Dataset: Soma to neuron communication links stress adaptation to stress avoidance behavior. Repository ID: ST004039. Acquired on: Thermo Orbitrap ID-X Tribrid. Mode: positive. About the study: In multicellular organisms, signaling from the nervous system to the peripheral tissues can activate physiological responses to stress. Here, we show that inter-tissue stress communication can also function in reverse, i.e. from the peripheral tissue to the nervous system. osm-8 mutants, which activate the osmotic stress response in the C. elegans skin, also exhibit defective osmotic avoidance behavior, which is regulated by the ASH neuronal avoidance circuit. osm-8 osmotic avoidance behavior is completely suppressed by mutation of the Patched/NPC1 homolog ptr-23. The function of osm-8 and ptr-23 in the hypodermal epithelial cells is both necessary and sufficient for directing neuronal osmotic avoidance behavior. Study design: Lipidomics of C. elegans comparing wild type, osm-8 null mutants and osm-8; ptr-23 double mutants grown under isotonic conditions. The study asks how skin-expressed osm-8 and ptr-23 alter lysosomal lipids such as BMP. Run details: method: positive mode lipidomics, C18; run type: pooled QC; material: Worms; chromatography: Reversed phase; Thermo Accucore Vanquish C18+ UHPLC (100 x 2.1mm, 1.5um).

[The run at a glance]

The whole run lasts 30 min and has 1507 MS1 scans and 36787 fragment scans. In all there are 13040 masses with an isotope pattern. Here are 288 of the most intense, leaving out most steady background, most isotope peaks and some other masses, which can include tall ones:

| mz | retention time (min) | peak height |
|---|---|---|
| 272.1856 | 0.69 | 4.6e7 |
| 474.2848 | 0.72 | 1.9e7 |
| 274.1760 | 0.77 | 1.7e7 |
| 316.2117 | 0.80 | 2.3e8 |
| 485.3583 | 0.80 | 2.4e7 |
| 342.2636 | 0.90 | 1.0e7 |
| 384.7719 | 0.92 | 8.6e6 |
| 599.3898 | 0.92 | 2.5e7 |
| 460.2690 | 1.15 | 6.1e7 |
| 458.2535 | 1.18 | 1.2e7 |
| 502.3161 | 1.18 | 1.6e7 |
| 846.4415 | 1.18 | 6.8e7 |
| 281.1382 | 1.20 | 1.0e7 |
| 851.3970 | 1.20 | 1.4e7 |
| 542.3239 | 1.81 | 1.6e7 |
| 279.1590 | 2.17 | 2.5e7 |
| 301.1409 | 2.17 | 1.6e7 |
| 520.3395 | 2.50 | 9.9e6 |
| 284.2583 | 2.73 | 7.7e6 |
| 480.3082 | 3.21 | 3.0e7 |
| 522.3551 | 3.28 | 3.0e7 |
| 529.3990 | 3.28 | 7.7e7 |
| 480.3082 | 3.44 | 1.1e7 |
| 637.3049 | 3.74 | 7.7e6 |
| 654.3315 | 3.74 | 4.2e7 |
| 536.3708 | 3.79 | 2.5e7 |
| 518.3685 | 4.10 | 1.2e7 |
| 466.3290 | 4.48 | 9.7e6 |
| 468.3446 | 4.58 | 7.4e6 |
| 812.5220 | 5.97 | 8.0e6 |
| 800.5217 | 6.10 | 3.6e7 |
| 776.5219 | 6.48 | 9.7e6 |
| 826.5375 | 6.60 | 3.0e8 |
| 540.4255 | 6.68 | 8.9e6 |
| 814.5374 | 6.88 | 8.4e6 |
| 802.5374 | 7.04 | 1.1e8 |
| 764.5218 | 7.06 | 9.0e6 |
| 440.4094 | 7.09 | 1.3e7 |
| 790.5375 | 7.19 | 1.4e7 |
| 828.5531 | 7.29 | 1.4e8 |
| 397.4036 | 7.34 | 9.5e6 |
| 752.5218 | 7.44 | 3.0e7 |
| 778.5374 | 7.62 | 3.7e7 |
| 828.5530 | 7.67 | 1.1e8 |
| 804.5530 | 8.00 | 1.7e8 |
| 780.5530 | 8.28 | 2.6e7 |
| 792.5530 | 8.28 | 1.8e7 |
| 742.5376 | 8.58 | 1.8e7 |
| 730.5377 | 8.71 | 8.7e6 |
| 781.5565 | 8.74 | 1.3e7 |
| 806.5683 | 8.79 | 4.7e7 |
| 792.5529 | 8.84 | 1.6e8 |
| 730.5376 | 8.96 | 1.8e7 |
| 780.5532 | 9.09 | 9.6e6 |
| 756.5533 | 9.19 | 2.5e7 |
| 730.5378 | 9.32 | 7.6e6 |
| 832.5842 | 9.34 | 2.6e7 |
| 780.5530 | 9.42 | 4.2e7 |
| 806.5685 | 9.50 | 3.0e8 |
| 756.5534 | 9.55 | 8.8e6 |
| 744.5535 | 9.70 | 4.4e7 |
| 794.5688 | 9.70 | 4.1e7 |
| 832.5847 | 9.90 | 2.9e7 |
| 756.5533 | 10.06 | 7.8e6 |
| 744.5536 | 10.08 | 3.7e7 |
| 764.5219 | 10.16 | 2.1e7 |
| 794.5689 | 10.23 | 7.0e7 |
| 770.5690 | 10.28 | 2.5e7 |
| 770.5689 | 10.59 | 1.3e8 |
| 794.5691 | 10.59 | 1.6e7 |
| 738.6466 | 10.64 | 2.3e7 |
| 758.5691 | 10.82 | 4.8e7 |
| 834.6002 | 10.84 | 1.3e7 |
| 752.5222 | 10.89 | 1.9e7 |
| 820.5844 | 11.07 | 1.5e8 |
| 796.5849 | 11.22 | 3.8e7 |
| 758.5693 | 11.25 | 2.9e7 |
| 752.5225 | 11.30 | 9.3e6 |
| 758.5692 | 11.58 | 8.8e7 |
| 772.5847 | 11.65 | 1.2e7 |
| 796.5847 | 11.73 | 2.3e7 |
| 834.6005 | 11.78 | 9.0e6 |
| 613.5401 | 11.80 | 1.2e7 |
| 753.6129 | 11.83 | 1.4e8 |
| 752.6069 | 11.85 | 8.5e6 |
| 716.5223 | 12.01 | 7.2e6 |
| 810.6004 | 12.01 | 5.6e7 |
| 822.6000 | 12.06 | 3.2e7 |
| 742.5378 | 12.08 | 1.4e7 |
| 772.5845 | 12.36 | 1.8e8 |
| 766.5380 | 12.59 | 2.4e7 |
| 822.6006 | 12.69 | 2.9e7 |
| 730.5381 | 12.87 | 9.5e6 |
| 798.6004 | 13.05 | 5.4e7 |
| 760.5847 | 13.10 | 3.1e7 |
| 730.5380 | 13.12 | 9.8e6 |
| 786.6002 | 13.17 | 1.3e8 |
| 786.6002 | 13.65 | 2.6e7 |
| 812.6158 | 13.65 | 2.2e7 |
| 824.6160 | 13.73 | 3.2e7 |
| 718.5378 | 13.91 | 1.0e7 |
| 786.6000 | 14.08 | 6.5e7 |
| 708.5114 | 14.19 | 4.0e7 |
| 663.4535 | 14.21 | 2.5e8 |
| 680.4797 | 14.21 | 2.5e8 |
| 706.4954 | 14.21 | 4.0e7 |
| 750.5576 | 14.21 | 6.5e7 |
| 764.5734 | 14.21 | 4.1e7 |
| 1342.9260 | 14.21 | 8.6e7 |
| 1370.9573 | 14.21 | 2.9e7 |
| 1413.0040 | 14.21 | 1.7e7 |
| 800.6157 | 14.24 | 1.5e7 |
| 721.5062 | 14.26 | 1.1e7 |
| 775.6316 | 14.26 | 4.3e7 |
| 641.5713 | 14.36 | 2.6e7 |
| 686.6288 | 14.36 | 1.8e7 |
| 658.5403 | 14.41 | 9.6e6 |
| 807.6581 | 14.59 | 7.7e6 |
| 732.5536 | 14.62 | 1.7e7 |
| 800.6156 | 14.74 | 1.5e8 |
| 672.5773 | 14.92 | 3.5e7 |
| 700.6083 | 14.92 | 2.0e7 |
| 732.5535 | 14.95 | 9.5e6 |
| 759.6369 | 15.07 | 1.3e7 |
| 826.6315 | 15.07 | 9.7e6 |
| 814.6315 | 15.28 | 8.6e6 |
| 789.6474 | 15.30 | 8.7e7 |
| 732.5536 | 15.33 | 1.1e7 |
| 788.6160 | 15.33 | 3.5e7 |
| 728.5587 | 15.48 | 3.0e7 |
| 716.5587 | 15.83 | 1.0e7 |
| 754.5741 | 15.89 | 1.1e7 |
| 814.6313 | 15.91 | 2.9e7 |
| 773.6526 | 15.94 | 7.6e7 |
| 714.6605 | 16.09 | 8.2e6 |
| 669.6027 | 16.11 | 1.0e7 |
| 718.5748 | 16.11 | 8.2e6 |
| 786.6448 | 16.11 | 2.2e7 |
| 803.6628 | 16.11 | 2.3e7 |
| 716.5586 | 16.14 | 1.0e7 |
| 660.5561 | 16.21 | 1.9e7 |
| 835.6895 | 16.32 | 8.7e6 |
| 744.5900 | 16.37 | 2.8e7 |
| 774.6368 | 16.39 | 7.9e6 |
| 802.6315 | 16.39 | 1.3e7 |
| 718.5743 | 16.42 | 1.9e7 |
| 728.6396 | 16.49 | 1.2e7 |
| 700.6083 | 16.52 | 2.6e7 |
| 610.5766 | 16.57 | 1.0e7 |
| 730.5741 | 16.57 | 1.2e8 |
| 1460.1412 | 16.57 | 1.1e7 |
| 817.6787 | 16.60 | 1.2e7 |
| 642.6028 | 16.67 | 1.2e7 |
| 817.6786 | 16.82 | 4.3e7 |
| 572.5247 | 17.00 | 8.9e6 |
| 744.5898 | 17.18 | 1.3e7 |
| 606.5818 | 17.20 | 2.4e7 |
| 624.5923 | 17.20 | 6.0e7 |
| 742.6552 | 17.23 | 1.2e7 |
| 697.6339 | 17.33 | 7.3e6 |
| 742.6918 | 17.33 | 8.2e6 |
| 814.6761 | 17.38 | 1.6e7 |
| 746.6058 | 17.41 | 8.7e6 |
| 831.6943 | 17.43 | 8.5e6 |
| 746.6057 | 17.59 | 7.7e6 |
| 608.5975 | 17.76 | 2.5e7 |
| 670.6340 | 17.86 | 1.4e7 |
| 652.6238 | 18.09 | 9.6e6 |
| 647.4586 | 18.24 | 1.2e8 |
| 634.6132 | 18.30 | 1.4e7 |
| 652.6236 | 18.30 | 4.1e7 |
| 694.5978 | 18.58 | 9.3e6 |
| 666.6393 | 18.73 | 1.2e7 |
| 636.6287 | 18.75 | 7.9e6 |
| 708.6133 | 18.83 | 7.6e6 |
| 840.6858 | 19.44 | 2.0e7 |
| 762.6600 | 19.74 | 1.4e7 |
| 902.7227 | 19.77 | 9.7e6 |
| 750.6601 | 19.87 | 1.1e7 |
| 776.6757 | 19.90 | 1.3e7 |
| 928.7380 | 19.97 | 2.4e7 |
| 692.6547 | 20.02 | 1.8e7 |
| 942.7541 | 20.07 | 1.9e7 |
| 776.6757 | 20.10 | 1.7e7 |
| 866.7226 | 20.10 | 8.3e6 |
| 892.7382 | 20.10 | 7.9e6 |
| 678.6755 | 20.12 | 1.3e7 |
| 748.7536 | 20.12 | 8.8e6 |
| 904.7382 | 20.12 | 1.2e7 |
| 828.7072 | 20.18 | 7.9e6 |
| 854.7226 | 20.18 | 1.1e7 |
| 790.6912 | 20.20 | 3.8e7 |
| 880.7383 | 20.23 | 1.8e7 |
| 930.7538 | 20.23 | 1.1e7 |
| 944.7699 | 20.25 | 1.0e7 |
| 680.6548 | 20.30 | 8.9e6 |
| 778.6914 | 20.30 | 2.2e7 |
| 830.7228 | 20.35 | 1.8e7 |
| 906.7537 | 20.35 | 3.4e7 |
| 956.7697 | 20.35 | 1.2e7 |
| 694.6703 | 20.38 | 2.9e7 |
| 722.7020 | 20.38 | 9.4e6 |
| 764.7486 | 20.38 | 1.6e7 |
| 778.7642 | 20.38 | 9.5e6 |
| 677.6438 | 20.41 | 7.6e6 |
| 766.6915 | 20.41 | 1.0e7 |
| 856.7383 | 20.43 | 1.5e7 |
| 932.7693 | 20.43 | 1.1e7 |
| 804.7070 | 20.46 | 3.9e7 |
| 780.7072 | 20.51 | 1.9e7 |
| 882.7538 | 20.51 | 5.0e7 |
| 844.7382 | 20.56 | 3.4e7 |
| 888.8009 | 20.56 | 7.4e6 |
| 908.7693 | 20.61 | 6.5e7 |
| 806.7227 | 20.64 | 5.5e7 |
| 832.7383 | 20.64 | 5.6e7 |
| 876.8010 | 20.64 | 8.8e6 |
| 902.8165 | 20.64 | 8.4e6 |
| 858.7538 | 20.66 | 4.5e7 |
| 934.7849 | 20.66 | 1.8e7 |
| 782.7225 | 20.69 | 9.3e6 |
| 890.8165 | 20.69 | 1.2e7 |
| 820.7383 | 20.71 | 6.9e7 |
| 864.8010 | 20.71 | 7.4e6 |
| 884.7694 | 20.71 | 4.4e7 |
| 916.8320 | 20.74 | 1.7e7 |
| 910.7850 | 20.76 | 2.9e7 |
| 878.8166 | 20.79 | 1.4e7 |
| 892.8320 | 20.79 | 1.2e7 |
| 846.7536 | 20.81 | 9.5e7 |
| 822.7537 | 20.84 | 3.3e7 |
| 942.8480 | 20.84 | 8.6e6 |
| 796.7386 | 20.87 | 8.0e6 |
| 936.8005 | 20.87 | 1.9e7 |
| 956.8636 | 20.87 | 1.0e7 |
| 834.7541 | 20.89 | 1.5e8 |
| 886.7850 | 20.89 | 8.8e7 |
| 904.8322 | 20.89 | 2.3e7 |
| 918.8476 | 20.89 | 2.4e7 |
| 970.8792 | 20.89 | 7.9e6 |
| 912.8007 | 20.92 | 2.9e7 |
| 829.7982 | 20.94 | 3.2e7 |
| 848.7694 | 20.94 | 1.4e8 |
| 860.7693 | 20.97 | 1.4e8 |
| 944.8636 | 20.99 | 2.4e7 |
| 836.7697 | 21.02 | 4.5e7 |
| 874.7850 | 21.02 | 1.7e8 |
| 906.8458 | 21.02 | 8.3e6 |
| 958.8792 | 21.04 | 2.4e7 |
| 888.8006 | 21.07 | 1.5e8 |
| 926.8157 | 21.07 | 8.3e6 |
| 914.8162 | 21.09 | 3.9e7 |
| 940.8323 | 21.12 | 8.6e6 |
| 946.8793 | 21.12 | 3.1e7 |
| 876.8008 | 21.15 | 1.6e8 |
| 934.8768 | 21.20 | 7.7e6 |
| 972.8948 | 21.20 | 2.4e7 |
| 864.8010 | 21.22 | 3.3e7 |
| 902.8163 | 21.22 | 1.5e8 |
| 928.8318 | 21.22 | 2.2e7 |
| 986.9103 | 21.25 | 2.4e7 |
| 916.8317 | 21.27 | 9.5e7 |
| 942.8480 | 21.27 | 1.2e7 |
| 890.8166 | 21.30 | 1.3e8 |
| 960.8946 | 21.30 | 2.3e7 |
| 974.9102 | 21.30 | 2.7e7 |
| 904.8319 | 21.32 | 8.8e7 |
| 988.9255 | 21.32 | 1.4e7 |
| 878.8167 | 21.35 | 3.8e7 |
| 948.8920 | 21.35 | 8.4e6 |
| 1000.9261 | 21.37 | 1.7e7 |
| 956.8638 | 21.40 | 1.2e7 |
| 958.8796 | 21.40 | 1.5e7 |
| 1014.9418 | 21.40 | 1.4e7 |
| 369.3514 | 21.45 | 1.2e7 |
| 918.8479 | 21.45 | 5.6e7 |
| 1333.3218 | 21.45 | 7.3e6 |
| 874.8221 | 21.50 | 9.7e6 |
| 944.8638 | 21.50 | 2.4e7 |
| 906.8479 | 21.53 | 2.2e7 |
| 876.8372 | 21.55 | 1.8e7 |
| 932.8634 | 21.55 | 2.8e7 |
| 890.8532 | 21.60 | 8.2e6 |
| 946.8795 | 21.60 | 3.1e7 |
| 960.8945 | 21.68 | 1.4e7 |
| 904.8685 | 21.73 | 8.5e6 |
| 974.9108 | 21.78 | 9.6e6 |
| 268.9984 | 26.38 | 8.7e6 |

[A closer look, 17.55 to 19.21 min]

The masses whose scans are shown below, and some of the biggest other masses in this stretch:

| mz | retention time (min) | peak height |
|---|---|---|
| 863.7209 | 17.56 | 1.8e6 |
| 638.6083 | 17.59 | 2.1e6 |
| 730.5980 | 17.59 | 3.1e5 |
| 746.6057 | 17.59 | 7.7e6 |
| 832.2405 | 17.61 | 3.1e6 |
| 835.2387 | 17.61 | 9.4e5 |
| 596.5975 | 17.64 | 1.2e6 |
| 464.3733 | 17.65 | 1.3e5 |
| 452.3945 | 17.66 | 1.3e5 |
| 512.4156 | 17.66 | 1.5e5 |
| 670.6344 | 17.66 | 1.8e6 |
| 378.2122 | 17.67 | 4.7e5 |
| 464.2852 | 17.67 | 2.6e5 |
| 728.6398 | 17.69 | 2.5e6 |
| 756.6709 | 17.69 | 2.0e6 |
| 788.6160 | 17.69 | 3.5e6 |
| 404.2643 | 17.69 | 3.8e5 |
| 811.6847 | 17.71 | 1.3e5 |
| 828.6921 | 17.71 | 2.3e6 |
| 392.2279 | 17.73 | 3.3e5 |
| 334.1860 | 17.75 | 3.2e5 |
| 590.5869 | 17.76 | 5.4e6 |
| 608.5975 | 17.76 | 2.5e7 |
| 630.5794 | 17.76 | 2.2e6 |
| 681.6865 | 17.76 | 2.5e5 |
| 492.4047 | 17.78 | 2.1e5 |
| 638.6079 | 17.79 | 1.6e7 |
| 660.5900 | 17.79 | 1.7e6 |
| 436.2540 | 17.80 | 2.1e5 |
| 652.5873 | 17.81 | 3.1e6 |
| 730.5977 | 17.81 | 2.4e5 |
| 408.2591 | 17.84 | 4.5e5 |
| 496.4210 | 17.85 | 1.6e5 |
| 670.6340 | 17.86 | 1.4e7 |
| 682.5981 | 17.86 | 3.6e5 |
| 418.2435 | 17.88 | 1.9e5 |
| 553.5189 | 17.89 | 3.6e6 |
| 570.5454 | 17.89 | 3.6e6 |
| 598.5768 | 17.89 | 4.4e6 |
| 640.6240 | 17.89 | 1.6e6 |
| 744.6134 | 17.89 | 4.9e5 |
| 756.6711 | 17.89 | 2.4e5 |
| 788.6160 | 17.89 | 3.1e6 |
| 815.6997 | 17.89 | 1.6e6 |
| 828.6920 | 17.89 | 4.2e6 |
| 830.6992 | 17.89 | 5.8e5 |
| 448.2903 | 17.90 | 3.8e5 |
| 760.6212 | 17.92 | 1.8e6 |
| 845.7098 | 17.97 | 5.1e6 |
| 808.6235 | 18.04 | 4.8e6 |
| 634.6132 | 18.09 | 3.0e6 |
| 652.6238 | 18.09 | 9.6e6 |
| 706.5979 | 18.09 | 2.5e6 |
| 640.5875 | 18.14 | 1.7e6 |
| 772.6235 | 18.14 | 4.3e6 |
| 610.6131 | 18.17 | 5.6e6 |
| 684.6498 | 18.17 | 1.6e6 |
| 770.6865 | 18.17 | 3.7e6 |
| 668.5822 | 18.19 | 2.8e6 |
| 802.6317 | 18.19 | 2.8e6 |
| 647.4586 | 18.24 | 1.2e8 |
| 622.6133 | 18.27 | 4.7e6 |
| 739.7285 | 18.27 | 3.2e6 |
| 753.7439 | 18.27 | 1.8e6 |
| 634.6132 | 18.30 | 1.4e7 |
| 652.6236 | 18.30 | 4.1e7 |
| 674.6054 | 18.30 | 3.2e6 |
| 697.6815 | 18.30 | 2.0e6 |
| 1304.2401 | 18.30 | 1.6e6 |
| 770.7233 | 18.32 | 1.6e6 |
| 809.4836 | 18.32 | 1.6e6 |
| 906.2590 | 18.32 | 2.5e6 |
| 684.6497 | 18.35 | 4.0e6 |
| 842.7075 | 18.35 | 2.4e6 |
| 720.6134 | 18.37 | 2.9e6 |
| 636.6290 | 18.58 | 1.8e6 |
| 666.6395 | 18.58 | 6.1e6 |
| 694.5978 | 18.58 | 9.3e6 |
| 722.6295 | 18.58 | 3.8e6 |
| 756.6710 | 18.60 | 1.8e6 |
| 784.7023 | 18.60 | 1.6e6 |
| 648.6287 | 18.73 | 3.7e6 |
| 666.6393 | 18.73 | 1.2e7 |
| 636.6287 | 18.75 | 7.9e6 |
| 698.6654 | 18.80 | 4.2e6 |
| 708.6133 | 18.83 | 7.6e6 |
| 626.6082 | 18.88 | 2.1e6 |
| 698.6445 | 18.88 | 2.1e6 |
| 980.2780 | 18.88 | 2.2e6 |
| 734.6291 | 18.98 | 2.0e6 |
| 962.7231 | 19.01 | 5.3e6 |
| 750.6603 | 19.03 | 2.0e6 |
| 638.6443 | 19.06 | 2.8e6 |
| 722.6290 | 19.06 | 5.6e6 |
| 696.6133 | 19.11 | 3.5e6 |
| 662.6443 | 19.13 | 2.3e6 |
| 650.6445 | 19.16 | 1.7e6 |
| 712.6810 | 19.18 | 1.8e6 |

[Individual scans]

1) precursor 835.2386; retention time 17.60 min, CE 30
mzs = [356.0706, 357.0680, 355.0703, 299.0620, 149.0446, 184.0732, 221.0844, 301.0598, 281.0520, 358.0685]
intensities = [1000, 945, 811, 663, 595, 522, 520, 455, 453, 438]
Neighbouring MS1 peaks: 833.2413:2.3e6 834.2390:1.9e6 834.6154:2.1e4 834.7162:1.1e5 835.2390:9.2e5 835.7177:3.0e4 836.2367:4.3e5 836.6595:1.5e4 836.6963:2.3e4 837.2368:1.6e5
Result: Small ions: 149.0446 C5H9O5+.

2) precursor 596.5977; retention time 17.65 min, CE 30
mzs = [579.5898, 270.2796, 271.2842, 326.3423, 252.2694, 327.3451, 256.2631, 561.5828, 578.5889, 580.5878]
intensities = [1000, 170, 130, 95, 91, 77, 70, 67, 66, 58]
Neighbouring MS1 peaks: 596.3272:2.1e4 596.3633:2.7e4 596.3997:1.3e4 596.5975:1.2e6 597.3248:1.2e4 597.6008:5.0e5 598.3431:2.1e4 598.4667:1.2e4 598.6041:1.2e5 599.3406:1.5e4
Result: The ion is C38H78NO3+.

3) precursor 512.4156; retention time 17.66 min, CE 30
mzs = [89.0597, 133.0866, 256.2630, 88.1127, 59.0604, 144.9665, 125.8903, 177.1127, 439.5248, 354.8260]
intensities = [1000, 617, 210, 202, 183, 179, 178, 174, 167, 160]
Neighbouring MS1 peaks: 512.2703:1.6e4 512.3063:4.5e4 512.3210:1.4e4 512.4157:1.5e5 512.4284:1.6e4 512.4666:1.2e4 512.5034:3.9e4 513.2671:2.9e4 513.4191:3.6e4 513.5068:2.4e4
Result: The ion is C26H58NO8+. (p = 0.94). Class: Organooxygen compounds. A better scan would help confirm this.
Annotated peaks: 256.2630 C16H34NO+; 177.1127 C8H17O4+; 133.0866 C6H13O3+; 89.0597 C4H9O2+

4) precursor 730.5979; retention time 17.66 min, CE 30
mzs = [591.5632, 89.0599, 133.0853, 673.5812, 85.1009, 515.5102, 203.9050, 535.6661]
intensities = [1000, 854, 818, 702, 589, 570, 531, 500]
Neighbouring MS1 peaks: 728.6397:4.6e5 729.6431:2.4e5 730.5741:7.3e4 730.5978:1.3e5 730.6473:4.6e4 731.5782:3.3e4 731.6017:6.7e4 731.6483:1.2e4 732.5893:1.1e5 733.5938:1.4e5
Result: The ion is C45H80NO6+. A better scan would help confirm this.

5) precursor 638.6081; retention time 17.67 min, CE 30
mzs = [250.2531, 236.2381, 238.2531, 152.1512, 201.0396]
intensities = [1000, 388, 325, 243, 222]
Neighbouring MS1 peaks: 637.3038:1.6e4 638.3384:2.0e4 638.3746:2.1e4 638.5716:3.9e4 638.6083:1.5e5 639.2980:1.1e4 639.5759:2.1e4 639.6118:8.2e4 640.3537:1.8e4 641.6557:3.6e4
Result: Likely the lipid Cer 40:1;O3 (C40H79NO4, [M+H]+). (p = 0.72).
Annotated peaks: 250.2531 C17H32N+; 238.2531 C16H32N+

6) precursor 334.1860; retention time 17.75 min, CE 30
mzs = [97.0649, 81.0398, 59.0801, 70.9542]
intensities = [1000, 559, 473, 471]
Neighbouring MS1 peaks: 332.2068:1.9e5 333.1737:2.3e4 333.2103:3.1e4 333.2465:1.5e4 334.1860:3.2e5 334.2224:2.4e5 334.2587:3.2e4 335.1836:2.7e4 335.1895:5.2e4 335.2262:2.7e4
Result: The ion is C15H28NO7+. A better scan would help confirm this.

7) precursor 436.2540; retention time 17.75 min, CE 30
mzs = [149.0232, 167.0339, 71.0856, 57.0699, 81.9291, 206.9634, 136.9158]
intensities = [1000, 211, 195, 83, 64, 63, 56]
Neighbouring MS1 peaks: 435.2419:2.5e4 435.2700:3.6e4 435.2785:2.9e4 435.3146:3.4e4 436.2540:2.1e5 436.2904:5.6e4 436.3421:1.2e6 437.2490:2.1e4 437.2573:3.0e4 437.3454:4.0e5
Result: Small ions: 71.0856 C5H11+, 57.0699 C4H9+. The spectrum may be mixed.

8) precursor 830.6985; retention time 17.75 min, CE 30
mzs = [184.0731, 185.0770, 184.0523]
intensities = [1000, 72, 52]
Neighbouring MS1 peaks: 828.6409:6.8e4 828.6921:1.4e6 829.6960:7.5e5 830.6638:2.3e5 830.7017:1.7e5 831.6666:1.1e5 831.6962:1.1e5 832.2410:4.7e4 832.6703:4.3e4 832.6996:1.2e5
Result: Likely formula C48H96NO7P ([M+H]+, ion C48H97NO7P+). (p = 0.87) The spectrum may be mixed.
Annotated peaks: 184.0731 C5H15NO4P+

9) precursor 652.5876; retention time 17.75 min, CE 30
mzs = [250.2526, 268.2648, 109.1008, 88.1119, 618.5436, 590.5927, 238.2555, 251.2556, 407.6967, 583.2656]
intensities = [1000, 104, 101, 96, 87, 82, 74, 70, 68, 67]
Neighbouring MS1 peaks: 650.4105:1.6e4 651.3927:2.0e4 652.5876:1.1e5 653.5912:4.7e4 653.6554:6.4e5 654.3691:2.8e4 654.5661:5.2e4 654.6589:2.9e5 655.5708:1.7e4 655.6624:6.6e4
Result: Tentatively the lipid Cer 40:2;O4 (C40H77NO5, [M+H]+). (p = 0.69).
Annotated peaks: 618.5436 C39H72NO4+; 250.2526 C17H32N+; 109.1008 C8H13+; 88.1119 C5H14N+

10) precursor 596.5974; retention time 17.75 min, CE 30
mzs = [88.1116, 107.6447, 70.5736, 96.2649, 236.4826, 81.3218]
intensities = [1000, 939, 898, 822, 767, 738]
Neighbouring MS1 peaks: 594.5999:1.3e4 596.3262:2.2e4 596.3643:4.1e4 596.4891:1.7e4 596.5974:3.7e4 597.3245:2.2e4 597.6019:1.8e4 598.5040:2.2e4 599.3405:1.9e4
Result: The ion is C38H78NO3+. A better scan would help confirm this. Some main peaks are unassigned, so the spectrum may be mixed. The spectrum may be mixed.

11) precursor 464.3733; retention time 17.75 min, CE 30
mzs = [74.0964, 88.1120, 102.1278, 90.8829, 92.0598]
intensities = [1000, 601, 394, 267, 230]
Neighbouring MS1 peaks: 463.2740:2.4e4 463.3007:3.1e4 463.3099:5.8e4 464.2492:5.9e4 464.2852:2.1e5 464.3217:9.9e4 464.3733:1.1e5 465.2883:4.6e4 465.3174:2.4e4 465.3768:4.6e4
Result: Tentative composition C28H50NO4+. (p = 0.83) The spectrum may be mixed.
Annotated peaks: 102.1278 C6H16N+; 88.1120 C5H14N+; 74.0964 C4H12N+

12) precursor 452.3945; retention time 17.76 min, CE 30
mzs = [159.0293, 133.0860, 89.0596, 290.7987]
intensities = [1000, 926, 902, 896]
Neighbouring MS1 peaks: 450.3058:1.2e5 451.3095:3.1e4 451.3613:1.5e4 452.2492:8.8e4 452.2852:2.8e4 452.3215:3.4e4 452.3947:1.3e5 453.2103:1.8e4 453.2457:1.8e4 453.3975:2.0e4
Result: Tentative composition C24H54NO6+. A better scan would help confirm this. The spectrum may be mixed.

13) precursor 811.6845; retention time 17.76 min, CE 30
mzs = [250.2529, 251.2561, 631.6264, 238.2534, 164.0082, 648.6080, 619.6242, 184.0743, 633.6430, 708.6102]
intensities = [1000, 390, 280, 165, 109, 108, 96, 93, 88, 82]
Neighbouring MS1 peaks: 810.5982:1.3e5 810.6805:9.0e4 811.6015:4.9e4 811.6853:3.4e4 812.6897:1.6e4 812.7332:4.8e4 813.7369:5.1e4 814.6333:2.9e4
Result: Likely the lipid HexCer 42:2;O2 (C48H91NO8, [M+H]+). What was isolated is the M+1 isotope of that ion. (p = 0.84) The spectrum may be mixed.

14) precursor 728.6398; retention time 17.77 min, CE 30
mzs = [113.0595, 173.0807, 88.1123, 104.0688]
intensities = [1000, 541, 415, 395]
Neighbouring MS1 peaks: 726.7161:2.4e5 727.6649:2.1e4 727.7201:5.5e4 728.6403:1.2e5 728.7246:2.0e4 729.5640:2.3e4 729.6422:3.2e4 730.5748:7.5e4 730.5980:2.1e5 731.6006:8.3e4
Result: Tentative composition C43H86NO7+. A better scan would help confirm this. (p = 0.79).
Annotated peaks: 173.0807 C8H13O4+; 113.0595 C6H9O2+

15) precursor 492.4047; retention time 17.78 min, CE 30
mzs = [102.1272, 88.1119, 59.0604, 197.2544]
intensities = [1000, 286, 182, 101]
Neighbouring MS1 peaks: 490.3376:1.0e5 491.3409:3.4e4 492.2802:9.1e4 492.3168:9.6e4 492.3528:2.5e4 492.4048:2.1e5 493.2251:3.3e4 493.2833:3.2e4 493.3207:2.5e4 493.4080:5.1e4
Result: Tentative composition C30H54NO4+. (p = 0.65) The spectrum may be mixed.
Annotated peaks: 102.1272 C6H16N+; 88.1119 C5H14N+

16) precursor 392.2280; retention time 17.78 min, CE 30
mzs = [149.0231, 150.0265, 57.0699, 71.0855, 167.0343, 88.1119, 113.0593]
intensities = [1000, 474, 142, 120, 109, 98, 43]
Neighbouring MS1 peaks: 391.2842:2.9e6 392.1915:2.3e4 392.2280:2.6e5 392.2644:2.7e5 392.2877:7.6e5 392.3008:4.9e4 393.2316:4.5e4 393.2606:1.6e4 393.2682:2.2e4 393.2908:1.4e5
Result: Tentative composition C18H34NO8+. This spectrum alone may not be enough to confirm it. (p = 0.73) The spectrum may be mixed.
Annotated peaks: 167.0343 C8H7O4+; 149.0231 C8H5O3+; 113.0593 C6H9O2+; 71.0855 C5H11+; 57.0699 C4H9+

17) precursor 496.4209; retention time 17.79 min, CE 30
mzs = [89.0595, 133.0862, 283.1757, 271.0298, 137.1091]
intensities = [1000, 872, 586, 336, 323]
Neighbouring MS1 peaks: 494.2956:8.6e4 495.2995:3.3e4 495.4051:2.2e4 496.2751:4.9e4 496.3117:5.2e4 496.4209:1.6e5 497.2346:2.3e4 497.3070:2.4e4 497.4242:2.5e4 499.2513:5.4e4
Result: Likely formula C26H54O7 ([M+NH4]+, ion C26H58NO7+). A better scan would help confirm this. (p = 0.85).
Candidates for C26H54O7 [M+NH4]+, with the chance of each: 3,6,9,12,15,18-Hexaoxadotriacontan-1-ol, CCCCCCCCCCCCCCOCCOCCOCCOCCOCCOCCO (0.28); CCCCCCCCCCCCC(C)OCCOCCOCCOCCOCCOCCO (in silico) (0.05); other (0.67)

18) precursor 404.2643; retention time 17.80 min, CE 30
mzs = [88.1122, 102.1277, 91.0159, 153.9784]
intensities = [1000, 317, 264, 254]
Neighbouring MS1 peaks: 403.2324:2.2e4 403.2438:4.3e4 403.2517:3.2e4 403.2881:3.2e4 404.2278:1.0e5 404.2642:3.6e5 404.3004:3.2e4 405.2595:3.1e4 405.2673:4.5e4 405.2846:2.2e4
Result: Tentative composition C20H38NO7+. Another ion of the same compound would help confirm this. (p = 0.70).
Annotated peaks: 102.1277 C6H16N+; 88.1122 C5H14N+

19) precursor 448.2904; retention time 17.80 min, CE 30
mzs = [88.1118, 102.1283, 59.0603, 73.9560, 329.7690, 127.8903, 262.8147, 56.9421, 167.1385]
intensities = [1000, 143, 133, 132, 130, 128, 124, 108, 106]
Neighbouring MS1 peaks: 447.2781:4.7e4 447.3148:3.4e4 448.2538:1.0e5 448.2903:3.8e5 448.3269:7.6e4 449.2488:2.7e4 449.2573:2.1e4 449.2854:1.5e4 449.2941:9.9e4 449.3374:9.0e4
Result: Small ions: 88.1118 C5H14N+, 59.0603 C2H7N2+.

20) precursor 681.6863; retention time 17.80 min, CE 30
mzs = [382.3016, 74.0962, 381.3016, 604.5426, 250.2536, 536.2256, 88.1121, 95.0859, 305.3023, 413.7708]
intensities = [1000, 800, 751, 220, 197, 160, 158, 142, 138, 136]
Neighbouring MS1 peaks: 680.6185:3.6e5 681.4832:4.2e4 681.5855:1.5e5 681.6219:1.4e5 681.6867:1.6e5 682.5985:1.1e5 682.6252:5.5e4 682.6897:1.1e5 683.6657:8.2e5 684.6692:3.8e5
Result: Small ions: 88.1121 C5H14N+, 74.0962 C4H12N+. The spectrum may be mixed.

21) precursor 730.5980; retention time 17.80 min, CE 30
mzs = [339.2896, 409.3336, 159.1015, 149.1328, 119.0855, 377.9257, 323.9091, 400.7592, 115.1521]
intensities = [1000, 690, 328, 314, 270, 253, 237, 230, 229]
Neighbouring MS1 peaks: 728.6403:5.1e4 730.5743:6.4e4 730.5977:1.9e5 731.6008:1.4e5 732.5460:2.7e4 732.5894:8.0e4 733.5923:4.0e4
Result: Tentative composition C45H80NO6+. A better scan would help confirm this. (p = 0.76).
Annotated peaks: 409.3336 C28H43NO+•; 339.2896 C21H39O3+; 159.1015 C8H15O3+; 149.1328 C11H17+; 119.0855 C9H11+

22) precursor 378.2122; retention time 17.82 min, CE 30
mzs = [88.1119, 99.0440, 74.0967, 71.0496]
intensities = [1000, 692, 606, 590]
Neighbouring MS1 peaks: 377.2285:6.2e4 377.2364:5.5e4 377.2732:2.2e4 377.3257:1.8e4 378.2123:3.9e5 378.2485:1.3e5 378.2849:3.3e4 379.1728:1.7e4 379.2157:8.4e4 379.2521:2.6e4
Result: Tentative composition C17H32NO8+. (p = 0.51).
Annotated peaks: 99.0440 C5H7O2+; 88.1119 C5H14N+; 74.0967 C4H12N+; 71.0496 C4H7O+

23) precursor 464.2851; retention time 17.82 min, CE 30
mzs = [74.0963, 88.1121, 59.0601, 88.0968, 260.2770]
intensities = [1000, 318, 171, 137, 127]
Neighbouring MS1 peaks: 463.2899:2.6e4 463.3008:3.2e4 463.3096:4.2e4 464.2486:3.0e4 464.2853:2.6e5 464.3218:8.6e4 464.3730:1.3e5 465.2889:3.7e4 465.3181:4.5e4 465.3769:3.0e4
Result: Tentative composition C22H42NO9+. Another ion of the same compound would help confirm this. (p = 0.80).
Annotated peaks: 88.1121 C5H14N+; 74.0963 C4H12N+

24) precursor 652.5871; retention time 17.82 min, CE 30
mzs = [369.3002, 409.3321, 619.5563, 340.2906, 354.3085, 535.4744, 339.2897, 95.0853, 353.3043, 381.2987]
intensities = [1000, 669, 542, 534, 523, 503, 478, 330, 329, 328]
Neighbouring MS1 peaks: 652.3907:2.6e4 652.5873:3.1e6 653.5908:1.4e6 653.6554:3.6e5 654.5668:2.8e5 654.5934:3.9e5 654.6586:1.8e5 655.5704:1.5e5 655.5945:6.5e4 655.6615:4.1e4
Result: The ion is C40H78NO5+.

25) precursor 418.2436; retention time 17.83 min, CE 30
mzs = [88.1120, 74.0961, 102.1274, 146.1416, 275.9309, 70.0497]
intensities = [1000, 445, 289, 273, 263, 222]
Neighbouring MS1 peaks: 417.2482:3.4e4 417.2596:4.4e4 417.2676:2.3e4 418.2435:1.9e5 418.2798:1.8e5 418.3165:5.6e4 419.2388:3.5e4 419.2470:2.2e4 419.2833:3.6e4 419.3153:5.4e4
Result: Ranked ion formulas (unconfirmed): C20H36NO8+ 0.51. Small ions: 102.1274 C6H16N+, 88.1120 C5H14N+, 74.0961 C4H12N+. The spectrum may be mixed.

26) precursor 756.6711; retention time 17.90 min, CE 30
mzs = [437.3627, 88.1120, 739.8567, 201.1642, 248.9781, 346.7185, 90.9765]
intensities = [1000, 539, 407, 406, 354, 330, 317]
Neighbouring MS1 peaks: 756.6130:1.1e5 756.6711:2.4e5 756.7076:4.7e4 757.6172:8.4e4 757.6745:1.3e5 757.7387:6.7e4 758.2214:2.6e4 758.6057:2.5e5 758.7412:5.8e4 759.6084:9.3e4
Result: Tentative composition C45H90NO7+. A better scan would help confirm this. Some main peaks are unassigned, so the spectrum may be mixed.

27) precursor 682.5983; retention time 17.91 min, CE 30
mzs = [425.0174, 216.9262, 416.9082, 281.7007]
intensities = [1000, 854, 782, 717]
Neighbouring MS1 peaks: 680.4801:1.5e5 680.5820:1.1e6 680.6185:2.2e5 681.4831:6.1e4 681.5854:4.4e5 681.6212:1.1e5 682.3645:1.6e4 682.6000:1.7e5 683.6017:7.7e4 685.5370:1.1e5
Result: Likely inorganic or metal-containing ion. (p = 0.65)

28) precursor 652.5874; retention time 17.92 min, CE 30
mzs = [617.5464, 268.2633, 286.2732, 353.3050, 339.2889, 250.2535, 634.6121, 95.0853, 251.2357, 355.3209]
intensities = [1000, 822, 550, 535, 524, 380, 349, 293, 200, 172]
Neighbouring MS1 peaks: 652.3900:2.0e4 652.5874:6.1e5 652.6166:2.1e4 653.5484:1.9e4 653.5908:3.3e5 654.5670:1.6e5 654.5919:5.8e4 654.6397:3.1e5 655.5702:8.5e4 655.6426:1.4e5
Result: The ion is C40H78NO5+. (p = 1.00). Class: Glycerolipids.
Annotated peaks: 355.3209 C22H43O3+; 353.3050 C22H41O3+; 339.2889 C21H39O3+; 286.2732 C17H36NO2+; 268.2633 C17H34NO+; 251.2357 C17H31O+; 95.0853 C7H11+

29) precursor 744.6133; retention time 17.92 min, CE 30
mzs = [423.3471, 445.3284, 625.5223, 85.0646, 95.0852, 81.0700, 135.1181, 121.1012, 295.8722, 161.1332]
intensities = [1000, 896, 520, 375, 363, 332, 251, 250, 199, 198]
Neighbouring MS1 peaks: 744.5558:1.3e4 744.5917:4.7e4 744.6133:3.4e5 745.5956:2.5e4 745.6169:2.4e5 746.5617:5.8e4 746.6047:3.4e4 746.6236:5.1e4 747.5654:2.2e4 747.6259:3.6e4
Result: Tentative composition C46H82NO6+. (p = 0.87). Class: Glycerolipids.
Annotated peaks: 625.5223 C44H67NO+•; 423.3471 C26H47O4+; 121.1012 C9H13+; 95.0852 C7H11+; 85.0646 C5H9O+; 81.0700 C6H9+

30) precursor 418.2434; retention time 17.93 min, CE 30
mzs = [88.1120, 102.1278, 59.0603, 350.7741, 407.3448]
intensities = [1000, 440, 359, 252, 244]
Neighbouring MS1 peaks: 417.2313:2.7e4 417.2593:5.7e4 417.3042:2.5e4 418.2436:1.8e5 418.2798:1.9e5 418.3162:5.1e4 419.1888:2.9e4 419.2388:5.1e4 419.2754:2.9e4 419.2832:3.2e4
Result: Small ions: 102.1278 C6H16N+, 88.1120 C5H14N+, 59.0603 C2H7N2+. The spectrum may be mixed.

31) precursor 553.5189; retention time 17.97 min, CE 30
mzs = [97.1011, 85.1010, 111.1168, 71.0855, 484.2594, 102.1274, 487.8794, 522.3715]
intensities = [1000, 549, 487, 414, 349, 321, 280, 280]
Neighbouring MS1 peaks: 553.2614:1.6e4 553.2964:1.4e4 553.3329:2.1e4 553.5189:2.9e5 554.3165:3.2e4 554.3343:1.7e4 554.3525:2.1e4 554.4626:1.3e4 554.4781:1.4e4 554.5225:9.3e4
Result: Tentative composition C35H69O4+. (p = 0.79).
Annotated peaks: 111.1168 C8H15+; 97.1011 C7H13+; 85.1010 C6H13+; 71.0855 C5H11+

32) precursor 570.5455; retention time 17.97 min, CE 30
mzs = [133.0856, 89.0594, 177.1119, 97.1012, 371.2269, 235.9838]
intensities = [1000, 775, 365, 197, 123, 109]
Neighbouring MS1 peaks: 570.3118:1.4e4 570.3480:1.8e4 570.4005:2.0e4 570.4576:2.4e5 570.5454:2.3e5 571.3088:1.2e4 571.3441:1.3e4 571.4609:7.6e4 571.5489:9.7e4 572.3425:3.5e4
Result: The ion is C35H72NO4+. A better scan would help confirm this. (p = 0.94) The spectrum may be mixed.
Annotated peaks: 97.1012 C7H13+

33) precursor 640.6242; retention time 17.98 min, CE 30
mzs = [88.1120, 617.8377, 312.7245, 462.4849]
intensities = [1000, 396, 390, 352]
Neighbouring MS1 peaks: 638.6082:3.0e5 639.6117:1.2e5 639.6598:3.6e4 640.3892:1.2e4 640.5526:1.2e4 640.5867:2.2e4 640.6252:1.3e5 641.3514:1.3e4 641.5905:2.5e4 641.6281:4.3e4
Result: Tentative composition C40H82NO4+. A better scan would help confirm this.

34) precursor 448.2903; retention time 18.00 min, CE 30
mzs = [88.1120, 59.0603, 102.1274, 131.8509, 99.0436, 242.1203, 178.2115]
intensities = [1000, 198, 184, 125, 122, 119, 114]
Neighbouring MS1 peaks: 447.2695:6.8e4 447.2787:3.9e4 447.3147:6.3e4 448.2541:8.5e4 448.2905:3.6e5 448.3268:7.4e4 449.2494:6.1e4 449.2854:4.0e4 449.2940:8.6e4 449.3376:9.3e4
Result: Small ions: 102.1274 C6H16N+, 99.0436 C5H7O2+, 88.1120 C5H14N+, 59.0603 C2H7N2+.

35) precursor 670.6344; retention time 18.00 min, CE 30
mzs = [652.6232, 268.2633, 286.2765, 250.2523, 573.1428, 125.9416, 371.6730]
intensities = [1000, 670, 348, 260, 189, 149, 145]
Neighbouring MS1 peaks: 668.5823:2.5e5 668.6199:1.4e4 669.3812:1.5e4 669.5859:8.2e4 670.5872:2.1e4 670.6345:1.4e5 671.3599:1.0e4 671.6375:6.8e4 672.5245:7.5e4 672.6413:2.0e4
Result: Likely the lipid Cer 41:0;O4 (C41H83NO5, [M+H]+). (p = 0.89).
Annotated peaks: 652.6232 C41H82NO4+ (H2O lost); 268.2633 C17H34NO+; 250.2523 C17H32N+

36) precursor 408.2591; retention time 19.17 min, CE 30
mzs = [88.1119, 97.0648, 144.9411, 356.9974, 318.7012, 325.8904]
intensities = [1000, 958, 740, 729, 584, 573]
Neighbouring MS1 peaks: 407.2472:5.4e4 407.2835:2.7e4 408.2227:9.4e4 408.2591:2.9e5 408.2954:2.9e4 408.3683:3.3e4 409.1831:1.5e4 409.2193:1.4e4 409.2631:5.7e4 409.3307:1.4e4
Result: Tentative composition C19H38NO8+. A better scan would help confirm this. Some main peaks are unassigned, so the spectrum may be mixed.

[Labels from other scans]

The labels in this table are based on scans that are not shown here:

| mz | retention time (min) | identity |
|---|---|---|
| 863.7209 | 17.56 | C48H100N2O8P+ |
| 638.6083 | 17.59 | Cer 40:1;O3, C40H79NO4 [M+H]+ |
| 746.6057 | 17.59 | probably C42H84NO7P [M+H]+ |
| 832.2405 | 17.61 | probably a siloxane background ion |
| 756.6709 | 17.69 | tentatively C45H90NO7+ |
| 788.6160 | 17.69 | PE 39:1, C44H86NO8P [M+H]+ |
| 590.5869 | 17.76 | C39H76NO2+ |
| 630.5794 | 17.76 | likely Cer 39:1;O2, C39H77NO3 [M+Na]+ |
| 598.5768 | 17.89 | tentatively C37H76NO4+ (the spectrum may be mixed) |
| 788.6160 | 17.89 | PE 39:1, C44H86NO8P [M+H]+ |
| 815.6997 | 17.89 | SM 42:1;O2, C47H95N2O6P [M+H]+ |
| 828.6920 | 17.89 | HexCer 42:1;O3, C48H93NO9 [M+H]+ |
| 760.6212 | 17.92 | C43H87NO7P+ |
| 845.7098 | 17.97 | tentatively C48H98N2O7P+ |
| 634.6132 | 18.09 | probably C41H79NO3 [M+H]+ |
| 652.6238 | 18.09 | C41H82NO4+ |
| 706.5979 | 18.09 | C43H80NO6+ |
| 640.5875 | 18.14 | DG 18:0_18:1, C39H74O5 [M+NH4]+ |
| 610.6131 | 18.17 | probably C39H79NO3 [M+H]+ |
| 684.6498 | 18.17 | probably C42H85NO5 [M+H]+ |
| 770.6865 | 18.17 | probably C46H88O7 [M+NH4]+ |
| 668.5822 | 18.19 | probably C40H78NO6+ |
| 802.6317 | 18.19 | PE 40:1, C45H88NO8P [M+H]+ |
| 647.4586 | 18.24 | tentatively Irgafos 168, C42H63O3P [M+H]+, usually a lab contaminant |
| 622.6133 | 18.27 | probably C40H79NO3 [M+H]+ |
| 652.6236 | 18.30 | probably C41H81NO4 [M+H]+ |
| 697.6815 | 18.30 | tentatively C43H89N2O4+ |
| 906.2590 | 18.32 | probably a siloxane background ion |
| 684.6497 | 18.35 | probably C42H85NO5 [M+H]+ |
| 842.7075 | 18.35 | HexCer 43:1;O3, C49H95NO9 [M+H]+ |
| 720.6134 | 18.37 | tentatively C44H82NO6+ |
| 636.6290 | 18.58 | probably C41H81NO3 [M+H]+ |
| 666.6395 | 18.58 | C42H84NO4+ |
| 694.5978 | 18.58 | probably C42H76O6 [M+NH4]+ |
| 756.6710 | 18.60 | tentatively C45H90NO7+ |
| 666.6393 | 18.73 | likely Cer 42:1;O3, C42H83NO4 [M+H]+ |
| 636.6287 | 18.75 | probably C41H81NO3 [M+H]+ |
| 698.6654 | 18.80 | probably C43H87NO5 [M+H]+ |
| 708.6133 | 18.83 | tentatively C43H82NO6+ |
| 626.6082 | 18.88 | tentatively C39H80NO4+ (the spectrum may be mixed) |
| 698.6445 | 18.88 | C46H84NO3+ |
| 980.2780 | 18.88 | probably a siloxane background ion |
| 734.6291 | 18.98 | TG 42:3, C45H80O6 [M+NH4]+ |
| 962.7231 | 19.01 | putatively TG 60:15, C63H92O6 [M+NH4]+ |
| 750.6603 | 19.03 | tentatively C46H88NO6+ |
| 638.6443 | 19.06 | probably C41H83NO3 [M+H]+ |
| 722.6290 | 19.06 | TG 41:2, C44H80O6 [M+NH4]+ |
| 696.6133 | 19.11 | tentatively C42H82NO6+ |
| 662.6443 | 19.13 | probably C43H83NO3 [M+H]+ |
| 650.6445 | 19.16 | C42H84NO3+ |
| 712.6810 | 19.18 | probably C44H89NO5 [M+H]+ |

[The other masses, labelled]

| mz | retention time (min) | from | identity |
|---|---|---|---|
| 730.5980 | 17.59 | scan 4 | probably C45H80NO6+ |
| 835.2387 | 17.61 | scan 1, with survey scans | probably an isotope peak of 832.2405 |
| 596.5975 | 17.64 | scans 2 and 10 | probably C38H78NO3+ |
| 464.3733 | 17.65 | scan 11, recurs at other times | tentatively C28H50NO4+ (the spectrum may be mixed) (perhaps background, or a peak's tail) |
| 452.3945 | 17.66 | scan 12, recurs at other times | tentatively C24H54NO6+ (the spectrum may be mixed) (perhaps background, or a peak's tail) |
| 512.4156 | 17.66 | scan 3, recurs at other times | probably C26H58NO8+ (perhaps background, or a peak's tail) |
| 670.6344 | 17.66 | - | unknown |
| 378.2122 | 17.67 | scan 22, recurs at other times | tentatively C17H32NO8+ (perhaps background, or a peak's tail) |
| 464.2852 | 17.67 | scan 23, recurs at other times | tentatively C22H42NO9+ (perhaps background, or a peak's tail) |
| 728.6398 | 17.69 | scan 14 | tentatively C43H86NO7+ |
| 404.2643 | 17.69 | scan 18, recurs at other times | tentatively C20H38NO7+ (perhaps background, or a peak's tail) |
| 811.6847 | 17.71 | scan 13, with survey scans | probably an isotope peak of 810.6807 |
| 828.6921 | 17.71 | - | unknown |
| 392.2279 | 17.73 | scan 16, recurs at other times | tentatively C18H34NO8+ (the spectrum may be mixed) (perhaps background, or a peak's tail) |
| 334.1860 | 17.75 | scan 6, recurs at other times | probably C15H28NO7+ (perhaps background, or a peak's tail) |
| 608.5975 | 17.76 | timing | probably [M+H]+ of the molecule that gives 630.5794 (likely Cer 39:1;O2) |
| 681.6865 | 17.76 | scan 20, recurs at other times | unknown (perhaps background, or a peak's tail) |
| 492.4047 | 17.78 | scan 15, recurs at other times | tentatively C30H54NO4+ (the spectrum may be mixed) (perhaps background, or a peak's tail) |
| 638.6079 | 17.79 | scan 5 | likely Cer 40:1;O3, C40H79NO4 [M+H]+ |
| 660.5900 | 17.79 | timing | probably [M+Na]+ of the molecule that gives 638.6079 (likely Cer 40:1;O3) |
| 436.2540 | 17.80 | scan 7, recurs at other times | unknown (perhaps background, or a peak's tail) |
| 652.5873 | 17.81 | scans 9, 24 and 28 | tentatively Cer 40:2;O4, C40H77NO5 [M+H]+ |
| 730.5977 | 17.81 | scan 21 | tentatively C45H80NO6+ |
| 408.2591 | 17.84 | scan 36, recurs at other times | tentatively C19H38NO8+ (the spectrum may be mixed) (perhaps background, or a peak's tail) |
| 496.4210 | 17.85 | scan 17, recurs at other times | probably C26H54O7 [M+NH4]+ (perhaps background, or a peak's tail) |
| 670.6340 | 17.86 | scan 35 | likely Cer 41:0;O4, C41H83NO5 [M+H]+ |
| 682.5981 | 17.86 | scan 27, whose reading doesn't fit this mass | unknown |
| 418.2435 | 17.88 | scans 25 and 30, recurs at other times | unknown (perhaps background, or a peak's tail) |
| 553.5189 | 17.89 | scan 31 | tentatively C35H69O4+ |
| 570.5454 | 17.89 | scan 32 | probably C35H72NO4+ (the spectrum may be mixed) |
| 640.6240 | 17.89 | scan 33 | tentatively C40H82NO4+ |
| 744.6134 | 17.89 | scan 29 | tentatively C46H82NO6+ |
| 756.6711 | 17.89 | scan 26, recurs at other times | tentatively C45H90NO7+ (the spectrum may be mixed) (perhaps background, or a peak's tail) |
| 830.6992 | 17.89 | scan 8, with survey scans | probably an isotope peak of 828.6920, and not the ion that its scan alone suggests |
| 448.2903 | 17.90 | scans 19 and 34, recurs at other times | unknown (perhaps background, or a peak's tail) |
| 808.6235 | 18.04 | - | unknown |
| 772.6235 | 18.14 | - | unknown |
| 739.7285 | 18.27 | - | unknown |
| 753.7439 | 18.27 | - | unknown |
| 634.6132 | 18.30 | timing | probably [M+H-H2O]+ of the molecule that gives 652.6236 (C41H81NO4) |
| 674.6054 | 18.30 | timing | probably [M+Na]+ of the molecule that gives 652.6236 (C41H81NO4) |
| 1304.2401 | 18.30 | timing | probably [2M+H]+ of the molecule that gives 652.6236 (C41H81NO4) |
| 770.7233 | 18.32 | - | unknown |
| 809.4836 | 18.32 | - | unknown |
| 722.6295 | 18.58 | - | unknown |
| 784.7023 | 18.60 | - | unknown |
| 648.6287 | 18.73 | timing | probably [M+H-H2O]+ of the molecule that gives 666.6393 (likely Cer 42:1;O3) |

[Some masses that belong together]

- At 17.76 min, 2 masses probably come from one molecule, likely Cer 39:1;O2 (C39H77NO3): 630.5794 [M+Na]+ and 608.5975 [M+H]+.
- At 17.79 min, 2 masses probably come from one molecule, likely Cer 40:1;O3 (C40H79NO4): 638.6079 [M+H]+ and 660.5900 [M+Na]+.
- At 18.30 min, 4 masses probably come from one molecule, C41H81NO4: 652.6236 [M+H]+, 674.6054 [M+Na]+, 634.6132 [M+H-H2O]+ and 1304.2401 [2M+H]+.
- At 18.73 min, 2 masses probably come from one molecule, likely Cer 42:1;O3 (C42H83NO4): 666.6393 [M+H]+ and 648.6287 [M+H-H2O]+.